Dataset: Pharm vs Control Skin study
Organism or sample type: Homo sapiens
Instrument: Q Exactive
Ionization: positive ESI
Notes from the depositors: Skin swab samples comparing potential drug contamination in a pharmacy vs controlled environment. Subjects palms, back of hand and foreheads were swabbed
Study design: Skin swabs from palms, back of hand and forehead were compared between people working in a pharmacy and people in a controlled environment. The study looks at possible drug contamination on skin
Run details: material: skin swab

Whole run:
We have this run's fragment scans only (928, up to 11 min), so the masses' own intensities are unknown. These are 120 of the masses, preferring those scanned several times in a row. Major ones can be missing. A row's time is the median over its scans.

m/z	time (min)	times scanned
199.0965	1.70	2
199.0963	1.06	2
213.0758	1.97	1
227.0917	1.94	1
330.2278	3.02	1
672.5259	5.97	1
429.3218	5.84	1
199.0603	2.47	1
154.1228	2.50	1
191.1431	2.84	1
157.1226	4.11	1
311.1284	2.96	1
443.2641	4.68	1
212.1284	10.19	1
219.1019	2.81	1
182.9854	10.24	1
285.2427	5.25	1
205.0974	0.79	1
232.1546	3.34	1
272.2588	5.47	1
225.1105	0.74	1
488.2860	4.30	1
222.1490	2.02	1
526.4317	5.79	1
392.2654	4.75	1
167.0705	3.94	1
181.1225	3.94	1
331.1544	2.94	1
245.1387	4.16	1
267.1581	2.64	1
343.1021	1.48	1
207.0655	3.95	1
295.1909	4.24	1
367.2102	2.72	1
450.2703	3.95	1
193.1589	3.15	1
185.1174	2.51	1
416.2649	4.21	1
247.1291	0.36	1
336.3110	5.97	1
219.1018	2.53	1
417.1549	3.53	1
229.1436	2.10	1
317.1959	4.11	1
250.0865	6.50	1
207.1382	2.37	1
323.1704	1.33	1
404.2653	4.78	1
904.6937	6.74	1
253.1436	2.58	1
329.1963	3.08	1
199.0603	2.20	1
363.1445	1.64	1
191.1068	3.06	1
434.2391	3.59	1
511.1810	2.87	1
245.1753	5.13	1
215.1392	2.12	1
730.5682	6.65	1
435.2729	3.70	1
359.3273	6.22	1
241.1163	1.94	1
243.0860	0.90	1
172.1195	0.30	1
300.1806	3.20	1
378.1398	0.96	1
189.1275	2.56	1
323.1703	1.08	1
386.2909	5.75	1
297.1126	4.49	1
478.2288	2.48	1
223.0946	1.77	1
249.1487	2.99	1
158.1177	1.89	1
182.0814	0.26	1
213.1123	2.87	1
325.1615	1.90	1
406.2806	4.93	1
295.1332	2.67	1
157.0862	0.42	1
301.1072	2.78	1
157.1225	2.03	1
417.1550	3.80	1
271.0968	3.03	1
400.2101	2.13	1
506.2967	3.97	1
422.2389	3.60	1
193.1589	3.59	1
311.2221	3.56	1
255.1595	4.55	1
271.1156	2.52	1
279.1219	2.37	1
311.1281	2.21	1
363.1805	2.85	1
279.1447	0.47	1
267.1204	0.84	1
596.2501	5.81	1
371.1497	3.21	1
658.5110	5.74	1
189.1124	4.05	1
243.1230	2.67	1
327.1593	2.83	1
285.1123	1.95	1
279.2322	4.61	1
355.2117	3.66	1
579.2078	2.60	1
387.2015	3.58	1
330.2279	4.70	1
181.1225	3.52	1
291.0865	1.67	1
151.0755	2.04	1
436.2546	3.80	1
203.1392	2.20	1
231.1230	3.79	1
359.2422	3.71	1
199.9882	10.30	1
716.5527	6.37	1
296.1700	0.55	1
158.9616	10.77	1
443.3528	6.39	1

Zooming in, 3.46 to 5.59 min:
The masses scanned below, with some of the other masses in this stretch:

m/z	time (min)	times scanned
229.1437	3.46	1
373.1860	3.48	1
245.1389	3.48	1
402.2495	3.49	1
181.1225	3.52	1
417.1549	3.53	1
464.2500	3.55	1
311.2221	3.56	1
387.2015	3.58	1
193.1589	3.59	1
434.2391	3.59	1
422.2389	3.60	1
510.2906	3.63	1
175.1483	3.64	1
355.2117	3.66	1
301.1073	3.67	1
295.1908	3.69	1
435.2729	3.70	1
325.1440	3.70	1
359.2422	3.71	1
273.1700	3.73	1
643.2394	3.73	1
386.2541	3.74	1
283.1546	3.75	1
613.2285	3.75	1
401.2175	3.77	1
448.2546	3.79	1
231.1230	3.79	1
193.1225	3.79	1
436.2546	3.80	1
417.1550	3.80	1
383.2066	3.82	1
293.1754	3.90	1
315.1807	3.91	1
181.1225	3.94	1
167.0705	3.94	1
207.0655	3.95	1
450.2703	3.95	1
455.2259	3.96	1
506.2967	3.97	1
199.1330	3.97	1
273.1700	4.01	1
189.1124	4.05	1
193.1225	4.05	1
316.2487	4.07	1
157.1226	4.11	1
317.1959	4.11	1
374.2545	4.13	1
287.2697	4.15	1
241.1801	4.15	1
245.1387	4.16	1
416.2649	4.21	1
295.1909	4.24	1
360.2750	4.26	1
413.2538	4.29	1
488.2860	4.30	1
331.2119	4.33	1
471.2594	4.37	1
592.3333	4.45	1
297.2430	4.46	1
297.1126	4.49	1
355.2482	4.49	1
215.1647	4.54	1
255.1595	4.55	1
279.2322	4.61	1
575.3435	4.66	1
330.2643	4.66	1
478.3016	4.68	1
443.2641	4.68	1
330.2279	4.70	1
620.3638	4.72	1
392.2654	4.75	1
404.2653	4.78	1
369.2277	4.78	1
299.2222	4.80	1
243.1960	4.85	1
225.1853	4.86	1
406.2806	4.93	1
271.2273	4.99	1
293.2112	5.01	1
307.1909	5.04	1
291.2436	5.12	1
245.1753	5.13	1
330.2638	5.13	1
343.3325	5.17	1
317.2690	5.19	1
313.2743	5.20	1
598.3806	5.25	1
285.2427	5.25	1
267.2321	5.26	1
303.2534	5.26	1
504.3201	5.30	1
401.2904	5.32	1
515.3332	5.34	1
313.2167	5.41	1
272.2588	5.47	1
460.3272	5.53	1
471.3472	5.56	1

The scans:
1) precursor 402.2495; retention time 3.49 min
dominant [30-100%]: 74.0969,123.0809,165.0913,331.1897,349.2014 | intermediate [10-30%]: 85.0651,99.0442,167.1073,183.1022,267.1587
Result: Peaks explained: 349.2014 C20H29O5+, 267.1587 C15H23O4+, 165.0913 C10H13O2+. Ion formula C20H36NO7+; adduct and structure open. (p = 0.96)

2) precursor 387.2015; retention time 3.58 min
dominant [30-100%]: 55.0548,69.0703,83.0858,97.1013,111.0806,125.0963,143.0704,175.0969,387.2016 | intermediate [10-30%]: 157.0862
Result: Best ion formula, uncertain: C19H31O8+. (p = 0.88)

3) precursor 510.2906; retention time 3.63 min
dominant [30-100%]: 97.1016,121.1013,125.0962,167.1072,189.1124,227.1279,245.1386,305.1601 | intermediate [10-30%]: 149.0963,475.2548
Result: Ion C23H44NO11+, likely [M+NH4]+ of C23H40O11; structure open. (p = 0.97)

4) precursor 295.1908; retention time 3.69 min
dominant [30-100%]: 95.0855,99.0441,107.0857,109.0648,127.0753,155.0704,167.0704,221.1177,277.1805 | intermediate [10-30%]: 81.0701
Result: Ion C17H27O4+, likely [M+H]+ of C17H26O4; structure open. (p = 0.91)

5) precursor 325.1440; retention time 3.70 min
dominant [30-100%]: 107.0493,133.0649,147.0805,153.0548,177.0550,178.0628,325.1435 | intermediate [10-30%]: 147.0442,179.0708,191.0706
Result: Fragment formulas: 133.0649 C9H9O+, 107.0493 C7H7O+. Ion formula C20H21O4+; adduct and structure open. (p = 0.99)

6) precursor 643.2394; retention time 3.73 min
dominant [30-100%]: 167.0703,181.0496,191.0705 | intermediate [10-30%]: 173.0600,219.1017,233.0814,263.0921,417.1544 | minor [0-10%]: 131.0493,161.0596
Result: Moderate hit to HDPP-syringaresinol, COc1cc(C(=O)C(CO)Oc2c(OC)cc(C3OCC4C(c5cc(OC)c(O)c(OC)c5)OCC34)cc2OC)cc(OC)c1O; C33H38O13 as [M+H]+. The formula is firmer than the structure.

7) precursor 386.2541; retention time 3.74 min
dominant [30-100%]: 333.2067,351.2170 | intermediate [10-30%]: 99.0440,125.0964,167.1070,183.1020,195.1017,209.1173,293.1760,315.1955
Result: Fragments: 351.2170 C20H31O5+, 333.2067 C20H29O4+, 293.1760 C17H25O4+, 183.1020 C10H15O3+, 125.0964 C8H13O+, 99.0440 C5H7O2+. Best ion formula, uncertain: C20H36NO6+. (p = 0.85)

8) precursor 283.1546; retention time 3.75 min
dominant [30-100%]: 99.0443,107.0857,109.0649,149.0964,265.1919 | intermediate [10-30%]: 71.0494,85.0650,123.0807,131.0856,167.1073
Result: Ion formula C15H23O5+; adduct and structure open. (p = 1.00)

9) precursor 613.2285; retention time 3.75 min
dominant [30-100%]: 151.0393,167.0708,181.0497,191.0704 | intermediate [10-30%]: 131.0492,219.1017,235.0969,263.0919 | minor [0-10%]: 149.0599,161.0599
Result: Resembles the [M+H]+ spectrum of HDPP-syringaresinol (COc1cc(C(=O)C(CO)Oc2c(OC)cc(C3OCC4C(c5cc(OC)c(O)c(OC)c5)OCC34)cc2OC)cc(OC)c1O, m/z 643.2385); the precursor differs by -CH2O. Formula C32H36O12, [M+H]+. Treat the relationship as a lead only.

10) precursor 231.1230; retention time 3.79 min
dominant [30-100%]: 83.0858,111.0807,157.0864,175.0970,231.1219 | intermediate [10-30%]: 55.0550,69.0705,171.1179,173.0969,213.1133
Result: Ion formula C11H19O5+; adduct and structure open. (p = 0.99).
Structure candidates for C11H18O5 [M+H]+, most likely first:
  24% 8-(oxiran-2-ylmethoxy)-8-oxooctanoic acid, O=C(O)CCCCCCC(=O)OCC1CO1
  3% O=C1CCCCCCC(=O)OC(CO)CO1 (in silico)
  73% other

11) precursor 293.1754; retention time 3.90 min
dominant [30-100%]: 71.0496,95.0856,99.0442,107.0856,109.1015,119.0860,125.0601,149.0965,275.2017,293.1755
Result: Ion formula C17H25O4+; adduct and structure open. (p = 0.98)

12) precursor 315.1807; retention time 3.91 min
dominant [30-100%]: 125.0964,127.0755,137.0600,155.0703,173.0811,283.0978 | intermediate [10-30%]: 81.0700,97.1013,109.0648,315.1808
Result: Ion formula C16H27O6+; adduct and structure open. (p = 0.93)

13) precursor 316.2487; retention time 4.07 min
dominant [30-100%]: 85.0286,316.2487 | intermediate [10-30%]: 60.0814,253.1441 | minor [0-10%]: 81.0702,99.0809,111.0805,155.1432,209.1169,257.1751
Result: Peaks explained: 111.0805 C7H11O+, 85.0286 C4H5O2+, 60.0814 C3H10N+. Fragments are those of a acylcarnitine. Mass fits CAR 10:0, C17H33NO4, as [M+H]+.

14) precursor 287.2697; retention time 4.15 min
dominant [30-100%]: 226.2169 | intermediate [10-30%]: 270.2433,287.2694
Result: Fragments: 270.2433 C16H32NO2+, 226.2169 C14H28NO+. Ion C16H35N2O2+, likely [M+H]+ of C16H34N2O2; structure open. (p = 0.99).
Structure candidates for C16H34N2O2 [M+H]+, most likely first:
  46% N-[2-(2-hydroxyethylamino)ethyl]dodecanamide, CCCCCCCCCCCC(=O)NCCNCCO
  54% other

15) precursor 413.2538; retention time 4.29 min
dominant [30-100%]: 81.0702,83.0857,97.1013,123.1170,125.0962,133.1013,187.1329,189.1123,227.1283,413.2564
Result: Fragment formulas: 227.1283 C12H19O4+, 125.0962 C8H13O+, 123.1170 C9H15+, 97.1013 C7H13+. Best ion formula, uncertain: C22H37O7+. (p = 0.56)

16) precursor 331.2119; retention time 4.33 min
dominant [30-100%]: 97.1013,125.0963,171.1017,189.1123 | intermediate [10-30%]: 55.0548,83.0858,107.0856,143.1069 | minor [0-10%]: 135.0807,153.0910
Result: Assigned product ions: 189.1123 C9H17O4+, 125.0963 C8H13O+. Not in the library, but it fragments like MG 9:1;O2 offset by +68.0626 = +C5H8. That gives C17H30O6 ([M+H]+). The link is tentative.

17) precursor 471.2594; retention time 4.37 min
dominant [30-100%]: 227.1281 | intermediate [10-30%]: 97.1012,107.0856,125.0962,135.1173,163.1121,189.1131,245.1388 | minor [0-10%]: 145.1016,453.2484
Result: Fragments: 227.1281 C12H19O4+, 163.1121 C11H15O+, 125.0962 C8H13O+. Best ion formula, uncertain: C24H39O9+. (p = 0.89)

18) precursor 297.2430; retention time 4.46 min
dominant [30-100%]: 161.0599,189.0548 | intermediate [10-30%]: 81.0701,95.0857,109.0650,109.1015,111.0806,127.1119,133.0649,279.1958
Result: Fragments: 111.0806 C7H11O+, 109.0650 C7H9O+, 95.0857 C7H11+, 81.0701 C6H9+. Ion formula C18H33O3+; adduct and structure open. (p = 1.00)

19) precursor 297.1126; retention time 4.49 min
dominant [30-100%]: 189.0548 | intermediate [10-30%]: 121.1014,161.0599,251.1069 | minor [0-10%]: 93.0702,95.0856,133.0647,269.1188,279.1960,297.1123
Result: Peaks explained: 251.1069 C17H15O2+, 189.0548 C11H9O3+, 161.0599 C10H9O2+. Ion formula C18H17O4+; adduct and structure open. (p = 0.99)

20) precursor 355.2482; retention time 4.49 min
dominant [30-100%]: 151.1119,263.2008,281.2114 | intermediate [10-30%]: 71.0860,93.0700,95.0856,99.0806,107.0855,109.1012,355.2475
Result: Ion C20H35O5+, likely [M+H]+ of C20H34O5; structure open. (p = 0.78)

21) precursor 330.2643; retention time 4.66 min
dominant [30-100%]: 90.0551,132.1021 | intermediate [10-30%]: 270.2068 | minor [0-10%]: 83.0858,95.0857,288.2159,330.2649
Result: Assigned product ions: 270.2068 C15H28NO3+, 132.1021 C6H14NO2+, 90.0551 C3H8NO2+. Ion C18H36NO4+, likely [M+H]+ of C18H35NO4; structure open. (p = 0.84)

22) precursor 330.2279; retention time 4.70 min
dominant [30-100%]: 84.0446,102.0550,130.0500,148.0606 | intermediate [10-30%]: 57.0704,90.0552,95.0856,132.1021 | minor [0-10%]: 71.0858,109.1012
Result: Peaks explained: 148.0606 C5H10NO4+, 130.0500 C5H8NO3+, 84.0446 C4H6NO+. Neutral formula C17H31NO5 ([M+H]+); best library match glutamate dodecanoic acid, SMILES CCCCCCCCCCCC(=O)NC(CCC(=O)O)C(=O)O. Chain isomers are possible.

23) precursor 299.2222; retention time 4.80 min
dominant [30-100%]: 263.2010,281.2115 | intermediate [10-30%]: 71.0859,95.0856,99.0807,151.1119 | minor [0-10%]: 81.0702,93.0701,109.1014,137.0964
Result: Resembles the [M+H]+ spectrum of FA 18:2;O (m/z 297.2424); the precursor differs by +O -CH2. Ion C17H31O4+, neutral C17H30O4. The formula is firmer than the structure.

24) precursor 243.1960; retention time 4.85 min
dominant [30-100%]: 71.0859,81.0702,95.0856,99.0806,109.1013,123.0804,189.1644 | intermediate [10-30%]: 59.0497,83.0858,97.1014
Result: Level 3: related to the [M+H]+ ion of 16-hydroxypalmitic acid, O=C(O)CCCCCCCCCCCCCCCO, with -C2H6 (-30.0470 Da). Ion C14H27O3+, neutral C14H26O3. The formula is firmer than the structure.

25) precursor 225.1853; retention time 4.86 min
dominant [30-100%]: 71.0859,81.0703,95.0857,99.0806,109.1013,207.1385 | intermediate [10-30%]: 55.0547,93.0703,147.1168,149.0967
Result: Comes out with scan 24, and together they fit one molecule, C14H26O3, as [M+H]+ there and [M+H-H2O]+ here. So this ion is probably C14H25O2+.

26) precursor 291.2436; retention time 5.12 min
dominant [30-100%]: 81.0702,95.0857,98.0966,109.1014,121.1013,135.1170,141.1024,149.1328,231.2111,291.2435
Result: Best ion formula, uncertain: C18H31N2O+. (p = 0.89)

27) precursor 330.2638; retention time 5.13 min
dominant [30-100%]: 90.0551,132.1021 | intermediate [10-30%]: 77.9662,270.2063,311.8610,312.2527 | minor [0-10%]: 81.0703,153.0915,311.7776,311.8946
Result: Neutral losses: H2O to 312.2527. Ion C18H36NO4+, likely [M+H]+ of C18H35NO4; structure open. (p = 0.80)

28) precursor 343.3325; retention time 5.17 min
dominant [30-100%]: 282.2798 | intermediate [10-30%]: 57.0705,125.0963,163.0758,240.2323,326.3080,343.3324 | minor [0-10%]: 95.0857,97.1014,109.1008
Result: Ion C20H43N2O2+, likely [M+H]+ of C20H42N2O2; structure open. (p = 0.72).
Structure candidates for C20H42N2O2 [M+H]+, most likely first:
  29% N-(2-aminoethyl)-12-hydroxyoctadecanamide, CCCCCCC(O)CCCCCCCCCCC(=O)NCCN
  5% N-[2-(2-aminoethoxy)ethyl]hexadecanamide, CCCCCCCCCCCCCCCC(=O)NCCOCCN
  66% other

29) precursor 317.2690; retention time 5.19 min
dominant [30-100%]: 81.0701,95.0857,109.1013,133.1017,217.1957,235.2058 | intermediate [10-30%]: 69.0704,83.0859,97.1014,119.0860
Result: Ion C18H37O4+, likely [M+H]+ of C18H36O4; structure open. (p = 1.00) Likely class: Fatty Acyls.

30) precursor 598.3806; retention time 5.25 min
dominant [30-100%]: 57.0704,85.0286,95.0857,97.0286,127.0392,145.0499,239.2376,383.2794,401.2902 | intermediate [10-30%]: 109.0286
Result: Ion C28H56NO12+, likely [M+NH4]+ of C28H52O12; structure open. (p = 0.99)

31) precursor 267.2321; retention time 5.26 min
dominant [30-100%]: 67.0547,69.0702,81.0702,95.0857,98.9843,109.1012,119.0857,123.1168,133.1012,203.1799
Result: Fragment formulas: 95.0857 C7H11+, 81.0702 C6H9+. Ion formula C17H31O2+; adduct and structure open. (p = 1.00)

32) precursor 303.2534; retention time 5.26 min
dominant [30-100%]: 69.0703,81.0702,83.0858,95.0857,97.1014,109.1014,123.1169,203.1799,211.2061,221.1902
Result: Ion C17H35O4+, likely [M+H]+ of C17H34O4; structure open. (p = 0.98) Likely class: Fatty Acyls.

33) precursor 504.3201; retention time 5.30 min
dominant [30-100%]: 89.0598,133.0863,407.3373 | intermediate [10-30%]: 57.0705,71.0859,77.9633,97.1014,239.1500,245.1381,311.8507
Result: Assigned ions: 407.3373 C22H47O6+, 133.0863 C6H13O3+, 89.0598 C4H9O2+, 57.0705 C4H9+. Tentatively C12-alkyl-5-ethoxy-sulfate, CCCCCCCCCCCCOCCOCCOCCOCCOCCOS(=O)(=O)O or a related isomer (C22H46O9S, [M+NH4]+). (p = 0.67) Likely class: Organic sulfuric acids and derivatives.

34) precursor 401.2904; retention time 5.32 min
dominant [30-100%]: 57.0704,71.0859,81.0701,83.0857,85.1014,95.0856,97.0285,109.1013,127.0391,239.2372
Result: Assigned ions: 239.2372 C16H31O+, 97.0285 C5H5O2+, 95.0856 C7H11+. Ion formula C22H41O6+; adduct and structure open. (p = 1.00)

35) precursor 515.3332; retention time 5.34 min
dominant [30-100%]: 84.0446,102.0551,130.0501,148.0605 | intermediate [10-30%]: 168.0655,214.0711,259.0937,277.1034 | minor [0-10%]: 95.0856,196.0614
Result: Peaks explained: 148.0605 C5H10NO4+, 130.0501 C5H8NO3+, 84.0446 C4H6NO+. Tentatively CCCCCCCCCCCCCCCC(=O)NC(CCC(=O)NC(CCC(=O)O)C(=O)O)C(=O)O or a related isomer (C26H46N2O8, [M+H]+). (p = 0.52) Likely class: Carboxylic acids and derivatives.

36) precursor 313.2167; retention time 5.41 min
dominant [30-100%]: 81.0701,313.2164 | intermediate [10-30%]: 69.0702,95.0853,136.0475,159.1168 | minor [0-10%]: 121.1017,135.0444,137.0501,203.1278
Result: Ion formula C21H29O2+; adduct and structure open. (p = 0.93).
Structure candidates, most likely first:
  20% Avarone, CC1=CCCC2C1(C)CCC(C)C2(C)CC1=CC(=O)C=CC1=O as [M+H]+
  5% CC1(C)CCCC2(C)C3=C(CCC12)CC1C(=O)C=CC(=O)C1C3 as [M+H]+
  5% CCCCCC1=CC(=O)C(CC=C(C)CCC=C(C)C)=C(O)C1=O as [M+H-H2O]+
  70% other

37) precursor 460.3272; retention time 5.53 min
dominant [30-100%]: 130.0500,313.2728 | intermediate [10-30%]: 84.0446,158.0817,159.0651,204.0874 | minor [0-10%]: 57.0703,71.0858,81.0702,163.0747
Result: Peaks explained: 204.0874 C8H14NO5+, 159.0651 C7H11O4+, 158.0817 C7H12NO3+, 130.0500 C5H8NO3+, 84.0446 C4H6NO+, 57.0703 C4H9+. Ion C24H46NO7+, likely [M+H]+ of C24H45NO7; structure open. (p = 0.86). Likely class: Carboxylic acids and derivatives.
Structure candidates for C24H45NO7 [M+H]+, most likely first:
  11% CCCCCCCCCCCCCCCC(=O)OCC(O)COC(=O)CCC(N)C(=O)O (in silico)
  89% other

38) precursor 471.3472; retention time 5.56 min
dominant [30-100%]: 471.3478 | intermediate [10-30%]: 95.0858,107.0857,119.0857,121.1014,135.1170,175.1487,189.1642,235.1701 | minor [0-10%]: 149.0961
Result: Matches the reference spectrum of enoxolone. Formula C30H46O4, ion [M+H]+, structure CC1(C(=O)O)CCC2(C)CCC3(C)C(=CC(=O)C4C5(C)CCC(O)C(C)(C)C5CCC43C)C2C1. The isomer CC1(C(=O)O)CCC2(C)CCC3(C)C(=C2C1)CC(=O)C1C2(C)CCC(O)C(C)(C)C2CCC13C fits about as well. Class: Lipids and lipid-like molecules > Prenol lipids.

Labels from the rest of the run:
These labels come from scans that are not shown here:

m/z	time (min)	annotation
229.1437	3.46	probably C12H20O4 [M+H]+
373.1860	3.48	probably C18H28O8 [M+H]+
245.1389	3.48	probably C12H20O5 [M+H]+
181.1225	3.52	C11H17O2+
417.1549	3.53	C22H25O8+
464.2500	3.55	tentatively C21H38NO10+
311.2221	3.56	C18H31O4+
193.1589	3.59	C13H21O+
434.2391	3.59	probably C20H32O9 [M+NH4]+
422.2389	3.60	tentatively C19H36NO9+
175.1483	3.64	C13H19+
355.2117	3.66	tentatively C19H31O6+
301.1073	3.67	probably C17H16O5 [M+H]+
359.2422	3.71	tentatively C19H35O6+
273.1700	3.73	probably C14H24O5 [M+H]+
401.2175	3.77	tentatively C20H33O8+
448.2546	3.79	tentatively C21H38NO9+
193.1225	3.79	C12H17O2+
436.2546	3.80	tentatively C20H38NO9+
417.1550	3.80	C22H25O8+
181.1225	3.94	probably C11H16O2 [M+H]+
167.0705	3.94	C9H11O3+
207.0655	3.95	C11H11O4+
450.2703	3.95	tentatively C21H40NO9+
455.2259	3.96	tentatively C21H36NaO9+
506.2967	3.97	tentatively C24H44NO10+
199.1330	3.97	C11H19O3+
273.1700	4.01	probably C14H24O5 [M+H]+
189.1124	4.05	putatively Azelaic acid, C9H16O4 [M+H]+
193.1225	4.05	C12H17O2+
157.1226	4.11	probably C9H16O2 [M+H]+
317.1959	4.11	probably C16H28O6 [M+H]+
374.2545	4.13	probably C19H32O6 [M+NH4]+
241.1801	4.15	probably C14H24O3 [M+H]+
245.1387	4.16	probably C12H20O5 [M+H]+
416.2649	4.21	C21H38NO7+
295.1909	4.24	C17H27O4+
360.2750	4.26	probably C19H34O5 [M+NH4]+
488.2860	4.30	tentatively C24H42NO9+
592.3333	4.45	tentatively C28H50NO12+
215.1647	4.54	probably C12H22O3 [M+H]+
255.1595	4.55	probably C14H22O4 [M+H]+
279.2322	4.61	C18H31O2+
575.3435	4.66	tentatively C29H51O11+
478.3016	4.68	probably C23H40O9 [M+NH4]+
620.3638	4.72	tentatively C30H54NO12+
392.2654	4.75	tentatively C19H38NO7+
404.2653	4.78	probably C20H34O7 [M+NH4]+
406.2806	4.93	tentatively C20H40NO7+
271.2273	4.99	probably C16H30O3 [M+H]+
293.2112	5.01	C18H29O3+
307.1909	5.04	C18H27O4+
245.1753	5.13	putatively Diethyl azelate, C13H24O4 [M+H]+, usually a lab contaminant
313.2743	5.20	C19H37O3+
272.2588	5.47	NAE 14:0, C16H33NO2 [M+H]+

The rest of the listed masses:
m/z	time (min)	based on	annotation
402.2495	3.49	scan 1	C20H36NO7+
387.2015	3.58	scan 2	tentatively C19H31O8+
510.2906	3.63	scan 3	probably C23H40O11 [M+NH4]+
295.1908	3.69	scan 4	probably C17H26O4 [M+H]+
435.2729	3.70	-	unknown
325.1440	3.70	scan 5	C20H21O4+
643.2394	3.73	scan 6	tentatively HDPP-syringaresinol or an isomer, C33H38O13 [M+H]+
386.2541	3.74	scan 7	tentatively C20H36NO6+
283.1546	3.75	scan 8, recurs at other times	C15H23O5+ (perhaps background, or a peak's tail)
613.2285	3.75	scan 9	probably C32H36O12 [M+H]+
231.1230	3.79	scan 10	C11H19O5+
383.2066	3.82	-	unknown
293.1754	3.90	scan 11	C17H25O4+
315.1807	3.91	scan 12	C16H27O6+
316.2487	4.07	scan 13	CAR 10:0, C17H33NO4 [M+H]+
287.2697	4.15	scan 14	probably C16H34N2O2 [M+H]+
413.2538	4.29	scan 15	tentatively C22H37O7+
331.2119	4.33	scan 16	probably C17H30O6 [M+H]+
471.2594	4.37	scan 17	tentatively C24H39O9+
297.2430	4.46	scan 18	C18H33O3+
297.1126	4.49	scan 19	C18H17O4+
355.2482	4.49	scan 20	probably C20H34O5 [M+H]+
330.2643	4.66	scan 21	probably C18H35NO4 [M+H]+
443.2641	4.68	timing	probably [M+H-H2O]+ of the molecule that gives 478.3016 (C23H40O9)
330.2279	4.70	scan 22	putatively glutamate dodecanoic acid or an isomer, C17H31NO5 [M+H]+
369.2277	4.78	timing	probably [M+H-H2O]+ of the molecule that gives 404.2653 (C20H34O7)
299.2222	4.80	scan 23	probably C17H30O4 [M+H]+
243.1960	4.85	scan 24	probably C14H26O3 [M+H]+
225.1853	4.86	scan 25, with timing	probably [M+H-H2O]+ of the molecule that gives 243.1960 (C14H26O3)
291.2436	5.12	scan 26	tentatively C18H31N2O+
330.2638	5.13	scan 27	probably C18H35NO4 [M+H]+
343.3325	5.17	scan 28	probably C20H42N2O2 [M+H]+
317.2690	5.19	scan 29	probably C18H36O4 [M+H]+
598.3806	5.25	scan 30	probably C28H52O12 [M+NH4]+
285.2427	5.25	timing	probably [M+H-H2O]+ of the molecule that gives 303.2534 (C17H34O4)
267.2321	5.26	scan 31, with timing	probably [M+H-2H2O]+ of the molecule that gives 303.2534 (C17H34O4)
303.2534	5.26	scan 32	probably C17H34O4 [M+H]+
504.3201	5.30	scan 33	tentatively C12-alkyl-5-ethoxy-sulfate or an isomer, C22H46O9S [M+NH4]+, usually a lab contaminant
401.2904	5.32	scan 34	C22H41O6+
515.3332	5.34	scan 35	tentatively CCCCCCCCCCCCCCCC(=O)NC(CCC(=O)NC(CCC(=O)O)C(=O)O)C(=O)O or an isomer, C26H46N2O8 [M+H]+
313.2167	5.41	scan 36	C21H29O2+
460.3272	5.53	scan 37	probably C24H45NO7 [M+H]+
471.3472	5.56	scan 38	putatively enoxolone or an isomer, C30H46O4 [M+H]+

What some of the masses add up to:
- At 4.68 min, 2 masses probably come from one molecule, C23H40O9: 478.3016 [M+NH4]+ and 443.2641 [M+H-H2O]+.
- At 4.78 min, 2 masses probably come from one molecule, C20H34O7: 404.2653 [M+NH4]+ and 369.2277 [M+H-H2O]+.
- At 4.85 min, 2 masses probably come from one molecule, C14H26O3: 243.1960 [M+H]+ and 225.1853 [M+H-H2O]+.
- At 5.26 min, 3 masses probably come from one molecule, C17H34O4: 303.2534 [M+H]+, 285.2427 [M+H-H2O]+ and 267.2321 [M+H-2H2O]+.